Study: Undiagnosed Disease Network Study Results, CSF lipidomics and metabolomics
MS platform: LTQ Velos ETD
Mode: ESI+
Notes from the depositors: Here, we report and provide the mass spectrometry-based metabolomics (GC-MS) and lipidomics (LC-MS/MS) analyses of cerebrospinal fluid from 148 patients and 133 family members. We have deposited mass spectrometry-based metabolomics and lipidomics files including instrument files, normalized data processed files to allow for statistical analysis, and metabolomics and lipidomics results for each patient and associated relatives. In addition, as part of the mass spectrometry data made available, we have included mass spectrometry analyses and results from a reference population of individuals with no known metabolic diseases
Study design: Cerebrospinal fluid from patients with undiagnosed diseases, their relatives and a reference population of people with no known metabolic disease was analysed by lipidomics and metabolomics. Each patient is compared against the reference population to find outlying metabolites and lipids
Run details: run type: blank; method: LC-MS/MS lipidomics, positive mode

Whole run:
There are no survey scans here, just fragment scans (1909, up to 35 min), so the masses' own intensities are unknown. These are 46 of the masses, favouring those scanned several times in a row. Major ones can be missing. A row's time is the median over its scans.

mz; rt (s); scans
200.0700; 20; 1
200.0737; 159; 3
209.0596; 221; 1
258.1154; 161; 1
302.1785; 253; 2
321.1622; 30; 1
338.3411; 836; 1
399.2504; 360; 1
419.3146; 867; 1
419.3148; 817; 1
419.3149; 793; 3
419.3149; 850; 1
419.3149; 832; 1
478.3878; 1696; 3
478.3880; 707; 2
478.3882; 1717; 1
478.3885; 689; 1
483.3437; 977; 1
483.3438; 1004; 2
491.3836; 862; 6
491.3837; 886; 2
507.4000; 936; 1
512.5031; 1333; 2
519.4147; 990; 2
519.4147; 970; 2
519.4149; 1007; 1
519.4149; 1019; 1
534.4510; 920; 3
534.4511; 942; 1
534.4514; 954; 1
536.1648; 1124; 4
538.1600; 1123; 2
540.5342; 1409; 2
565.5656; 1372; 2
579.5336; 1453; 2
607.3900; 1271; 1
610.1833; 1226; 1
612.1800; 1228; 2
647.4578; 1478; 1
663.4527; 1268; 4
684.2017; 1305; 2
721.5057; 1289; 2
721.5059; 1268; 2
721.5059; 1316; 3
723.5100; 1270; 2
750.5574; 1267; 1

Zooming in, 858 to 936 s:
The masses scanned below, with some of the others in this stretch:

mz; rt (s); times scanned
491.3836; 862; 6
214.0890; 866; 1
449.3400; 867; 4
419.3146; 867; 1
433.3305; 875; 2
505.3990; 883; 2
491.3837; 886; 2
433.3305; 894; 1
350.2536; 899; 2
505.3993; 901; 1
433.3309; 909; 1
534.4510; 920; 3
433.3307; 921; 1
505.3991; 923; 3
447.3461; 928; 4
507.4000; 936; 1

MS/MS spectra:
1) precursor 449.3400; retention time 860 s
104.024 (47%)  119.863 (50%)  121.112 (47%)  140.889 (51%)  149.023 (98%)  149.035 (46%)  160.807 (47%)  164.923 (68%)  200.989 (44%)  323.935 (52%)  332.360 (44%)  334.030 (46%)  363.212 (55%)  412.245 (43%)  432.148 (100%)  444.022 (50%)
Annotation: Best ion formula, uncertain: C26H45N2O4+. This scan alone may not settle the call.

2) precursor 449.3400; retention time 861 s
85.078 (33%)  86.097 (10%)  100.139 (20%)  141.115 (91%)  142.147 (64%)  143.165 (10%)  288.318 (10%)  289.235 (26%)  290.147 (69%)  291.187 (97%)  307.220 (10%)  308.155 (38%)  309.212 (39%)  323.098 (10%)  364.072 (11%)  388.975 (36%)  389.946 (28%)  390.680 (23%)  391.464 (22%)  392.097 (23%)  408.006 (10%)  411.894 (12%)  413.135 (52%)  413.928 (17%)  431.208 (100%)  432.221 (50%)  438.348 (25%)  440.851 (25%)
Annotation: Best ion formula, uncertain: C26H45N2O4+. This scan alone may not settle the call. Much of the strong signal is not assigned to this ion.

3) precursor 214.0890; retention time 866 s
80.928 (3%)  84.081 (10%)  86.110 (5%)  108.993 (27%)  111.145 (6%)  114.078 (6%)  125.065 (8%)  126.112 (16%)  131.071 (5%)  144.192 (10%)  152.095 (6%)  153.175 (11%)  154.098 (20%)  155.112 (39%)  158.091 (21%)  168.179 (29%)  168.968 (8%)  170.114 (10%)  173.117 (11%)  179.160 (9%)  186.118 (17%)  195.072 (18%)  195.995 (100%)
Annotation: Low-mass fragments fit 84.081 C5H10N+. No confident formula. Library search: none.

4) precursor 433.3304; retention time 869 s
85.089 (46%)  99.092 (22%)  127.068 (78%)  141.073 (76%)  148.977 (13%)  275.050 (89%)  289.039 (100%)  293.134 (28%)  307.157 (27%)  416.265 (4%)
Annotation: Best ion formula, uncertain: C27H45O4+. This scan alone may not settle the call. Much of the strong signal is not assigned to this ion.

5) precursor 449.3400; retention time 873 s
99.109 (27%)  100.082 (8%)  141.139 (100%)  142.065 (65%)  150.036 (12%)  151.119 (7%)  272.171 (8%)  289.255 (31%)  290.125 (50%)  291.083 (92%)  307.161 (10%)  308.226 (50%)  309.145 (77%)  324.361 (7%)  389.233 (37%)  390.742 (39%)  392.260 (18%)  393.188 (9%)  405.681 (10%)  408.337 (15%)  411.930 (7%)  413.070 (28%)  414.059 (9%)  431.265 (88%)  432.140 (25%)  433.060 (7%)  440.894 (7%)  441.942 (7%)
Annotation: Low-mass fragments fit 142.065 C10H8N+, 141.139 C8H17N2+. No confident formula. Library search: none.

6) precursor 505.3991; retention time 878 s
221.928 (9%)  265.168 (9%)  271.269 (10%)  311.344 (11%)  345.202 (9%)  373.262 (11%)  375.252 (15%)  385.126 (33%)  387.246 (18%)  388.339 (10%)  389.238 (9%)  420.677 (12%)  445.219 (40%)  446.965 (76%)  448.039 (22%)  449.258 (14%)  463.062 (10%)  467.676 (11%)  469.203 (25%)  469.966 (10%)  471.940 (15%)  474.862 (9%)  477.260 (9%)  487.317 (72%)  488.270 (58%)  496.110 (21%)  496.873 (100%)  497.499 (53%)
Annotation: Best ion formula, uncertain: C30H53N2O4+. This scan alone may not settle the call. Much of the strong signal is not assigned to this ion.

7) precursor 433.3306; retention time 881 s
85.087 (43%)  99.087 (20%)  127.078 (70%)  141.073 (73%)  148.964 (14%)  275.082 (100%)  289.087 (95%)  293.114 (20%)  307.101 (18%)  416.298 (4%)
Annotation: Best ion formula, uncertain: C27H45O4+. This scan alone may not settle the call. Much of the strong signal is not assigned to this ion.

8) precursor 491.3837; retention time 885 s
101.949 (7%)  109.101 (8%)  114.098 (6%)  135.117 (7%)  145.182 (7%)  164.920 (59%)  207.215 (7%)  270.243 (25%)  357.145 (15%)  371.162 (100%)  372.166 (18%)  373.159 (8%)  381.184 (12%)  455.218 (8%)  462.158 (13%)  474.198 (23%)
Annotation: Low-mass fragments fit 135.117 C10H15+, 109.101 C8H13+. No confident formula. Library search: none.

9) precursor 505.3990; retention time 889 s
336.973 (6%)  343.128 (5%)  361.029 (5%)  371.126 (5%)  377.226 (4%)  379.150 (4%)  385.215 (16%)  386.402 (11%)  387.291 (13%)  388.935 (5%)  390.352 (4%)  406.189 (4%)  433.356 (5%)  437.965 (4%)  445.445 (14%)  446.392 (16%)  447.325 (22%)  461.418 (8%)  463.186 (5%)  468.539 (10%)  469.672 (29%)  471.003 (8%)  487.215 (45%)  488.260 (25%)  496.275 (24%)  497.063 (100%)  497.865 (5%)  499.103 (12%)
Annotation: Best ion formula, uncertain: C30H53N2O4+. This scan alone may not settle the call. Much of the strong signal is not assigned to this ion.

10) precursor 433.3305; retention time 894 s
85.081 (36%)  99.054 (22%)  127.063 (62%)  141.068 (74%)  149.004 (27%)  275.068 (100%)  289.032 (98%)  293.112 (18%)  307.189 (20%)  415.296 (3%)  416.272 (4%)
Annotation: Best ion formula, uncertain: C27H45O4+. This scan alone may not settle the call. Much of the strong signal is not assigned to this ion.

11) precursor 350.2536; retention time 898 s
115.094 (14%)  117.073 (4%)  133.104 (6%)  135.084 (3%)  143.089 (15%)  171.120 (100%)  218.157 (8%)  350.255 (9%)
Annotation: Formula candidates: C21H36NOS+, score 0.40. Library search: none.

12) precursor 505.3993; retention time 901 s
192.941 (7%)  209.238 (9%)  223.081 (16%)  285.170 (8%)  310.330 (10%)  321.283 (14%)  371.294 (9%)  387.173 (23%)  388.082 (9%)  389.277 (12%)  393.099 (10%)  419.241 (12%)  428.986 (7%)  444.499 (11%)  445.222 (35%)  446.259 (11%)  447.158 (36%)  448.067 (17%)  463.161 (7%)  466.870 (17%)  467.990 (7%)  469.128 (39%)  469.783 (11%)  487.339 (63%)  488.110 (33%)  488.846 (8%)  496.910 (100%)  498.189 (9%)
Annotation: Best ion formula, uncertain: C30H53N2O4+. This scan alone may not settle the call. Much of the strong signal is not assigned to this ion.

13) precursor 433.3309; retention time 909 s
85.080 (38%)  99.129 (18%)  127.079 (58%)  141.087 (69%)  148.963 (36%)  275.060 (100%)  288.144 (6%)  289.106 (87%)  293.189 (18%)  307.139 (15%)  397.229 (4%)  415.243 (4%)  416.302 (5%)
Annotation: Best ion formula, uncertain: C27H45O4+. This scan alone may not settle the call. Much of the strong signal is not assigned to this ion.

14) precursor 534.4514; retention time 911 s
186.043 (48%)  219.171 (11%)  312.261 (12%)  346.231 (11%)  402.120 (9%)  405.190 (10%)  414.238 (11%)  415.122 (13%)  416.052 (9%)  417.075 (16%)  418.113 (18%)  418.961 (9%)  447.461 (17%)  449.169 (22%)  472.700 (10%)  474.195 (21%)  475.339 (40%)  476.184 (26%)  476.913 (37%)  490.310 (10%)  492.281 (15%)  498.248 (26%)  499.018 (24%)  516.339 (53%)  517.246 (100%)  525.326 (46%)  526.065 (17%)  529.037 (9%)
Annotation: Best ion formula, uncertain: C33H60NO4+. This scan alone may not settle the call. Much of the strong signal is not assigned to this ion.

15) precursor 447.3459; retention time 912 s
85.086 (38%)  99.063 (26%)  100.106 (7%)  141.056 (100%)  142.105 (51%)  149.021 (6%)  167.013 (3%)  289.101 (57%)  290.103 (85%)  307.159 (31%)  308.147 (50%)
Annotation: Best ion formula, uncertain: C28H47O4+. This scan alone may not settle the call. Much of the strong signal is not assigned to this ion.

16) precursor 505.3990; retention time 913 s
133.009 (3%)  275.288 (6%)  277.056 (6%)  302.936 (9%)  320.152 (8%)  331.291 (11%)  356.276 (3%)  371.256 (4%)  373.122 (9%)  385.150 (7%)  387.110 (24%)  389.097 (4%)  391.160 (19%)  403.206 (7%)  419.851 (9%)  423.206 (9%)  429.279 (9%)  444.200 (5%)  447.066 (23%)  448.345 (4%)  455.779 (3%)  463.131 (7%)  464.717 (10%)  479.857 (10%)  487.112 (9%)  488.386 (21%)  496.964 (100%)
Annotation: Best ion formula, uncertain: C30H53N2O4+. This scan alone may not settle the call. Much of the strong signal is not assigned to this ion.

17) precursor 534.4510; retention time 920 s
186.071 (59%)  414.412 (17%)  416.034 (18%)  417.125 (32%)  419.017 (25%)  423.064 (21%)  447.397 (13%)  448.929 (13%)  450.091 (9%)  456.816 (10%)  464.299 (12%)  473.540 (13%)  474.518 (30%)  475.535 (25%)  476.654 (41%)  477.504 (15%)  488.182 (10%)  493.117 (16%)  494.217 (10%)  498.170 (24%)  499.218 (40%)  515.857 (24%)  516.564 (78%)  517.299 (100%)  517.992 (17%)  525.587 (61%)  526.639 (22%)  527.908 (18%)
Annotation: Best ion formula, uncertain: C33H60NO4+. This scan alone may not settle the call. Much of the strong signal is not assigned to this ion.

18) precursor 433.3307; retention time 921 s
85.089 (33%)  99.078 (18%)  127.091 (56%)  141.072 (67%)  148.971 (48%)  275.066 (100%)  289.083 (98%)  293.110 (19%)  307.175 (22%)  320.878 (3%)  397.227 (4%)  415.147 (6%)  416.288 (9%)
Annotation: Best ion formula, uncertain: C27H45O4+. This scan alone may not settle the call. Much of the strong signal is not assigned to this ion.

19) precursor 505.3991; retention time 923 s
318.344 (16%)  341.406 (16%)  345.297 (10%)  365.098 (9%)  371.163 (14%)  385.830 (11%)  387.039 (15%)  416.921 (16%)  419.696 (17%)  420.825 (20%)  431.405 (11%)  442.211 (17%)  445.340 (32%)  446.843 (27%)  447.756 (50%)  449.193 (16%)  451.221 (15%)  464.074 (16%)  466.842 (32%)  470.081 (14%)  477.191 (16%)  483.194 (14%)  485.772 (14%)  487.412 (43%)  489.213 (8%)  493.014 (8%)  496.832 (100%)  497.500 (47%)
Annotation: Best ion formula, uncertain: C30H53N2O4+. This scan alone may not settle the call. Much of the strong signal is not assigned to this ion.

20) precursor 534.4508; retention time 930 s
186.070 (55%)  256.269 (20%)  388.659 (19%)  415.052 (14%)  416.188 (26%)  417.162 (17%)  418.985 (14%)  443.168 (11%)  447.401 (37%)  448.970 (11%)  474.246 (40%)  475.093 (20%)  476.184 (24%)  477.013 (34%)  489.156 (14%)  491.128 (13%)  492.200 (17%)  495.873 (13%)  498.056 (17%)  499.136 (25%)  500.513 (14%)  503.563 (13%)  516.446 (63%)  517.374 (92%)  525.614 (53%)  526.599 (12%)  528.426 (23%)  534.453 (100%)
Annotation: Best ion formula, uncertain: C33H60NO4+. This scan alone may not settle the call. Much of the strong signal is not assigned to this ion.

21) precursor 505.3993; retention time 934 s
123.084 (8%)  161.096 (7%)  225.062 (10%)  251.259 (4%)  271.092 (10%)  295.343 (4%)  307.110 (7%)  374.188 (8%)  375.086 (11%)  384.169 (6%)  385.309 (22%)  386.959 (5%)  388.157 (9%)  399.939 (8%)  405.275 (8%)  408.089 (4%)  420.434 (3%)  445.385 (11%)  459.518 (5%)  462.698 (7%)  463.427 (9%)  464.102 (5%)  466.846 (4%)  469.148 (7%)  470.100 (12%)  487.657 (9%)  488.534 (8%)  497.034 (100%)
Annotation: Best ion formula, uncertain: C30H53N2O4+. This scan alone may not settle the call. Much of the strong signal is not assigned to this ion.

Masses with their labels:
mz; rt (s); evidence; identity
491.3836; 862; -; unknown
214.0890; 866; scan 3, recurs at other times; unknown (perhaps background, or a peak's tail)
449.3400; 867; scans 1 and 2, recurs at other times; tentatively C26H45N2O4+ (perhaps background, or a peak's tail)
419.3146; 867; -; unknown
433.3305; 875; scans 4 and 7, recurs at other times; tentatively C27H45O4+ (the spectrum may be mixed) (perhaps background, or a peak's tail)
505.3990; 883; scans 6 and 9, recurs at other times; tentatively C30H53N2O4+ (the spectrum may be mixed) (perhaps background, or a peak's tail)
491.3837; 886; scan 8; unknown
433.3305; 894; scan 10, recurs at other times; tentatively C27H45O4+ (the spectrum may be mixed) (perhaps background, or a peak's tail)
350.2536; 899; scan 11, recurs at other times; unknown (perhaps background, or a peak's tail)
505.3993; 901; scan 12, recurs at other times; tentatively C30H53N2O4+ (the spectrum may be mixed) (perhaps background, or a peak's tail)
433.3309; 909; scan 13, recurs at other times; tentatively C27H45O4+ (the spectrum may be mixed) (perhaps background, or a peak's tail)
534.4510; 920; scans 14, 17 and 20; tentatively C33H60NO4+ (the spectrum may be mixed)
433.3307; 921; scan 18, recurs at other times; tentatively C27H45O4+ (the spectrum may be mixed) (perhaps background, or a peak's tail)
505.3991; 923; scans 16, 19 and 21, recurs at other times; tentatively C30H53N2O4+ (the spectrum may be mixed) (perhaps background, or a peak's tail)
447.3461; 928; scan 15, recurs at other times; tentatively C28H47O4+ (the spectrum may be mixed) (perhaps background, or a peak's tail)
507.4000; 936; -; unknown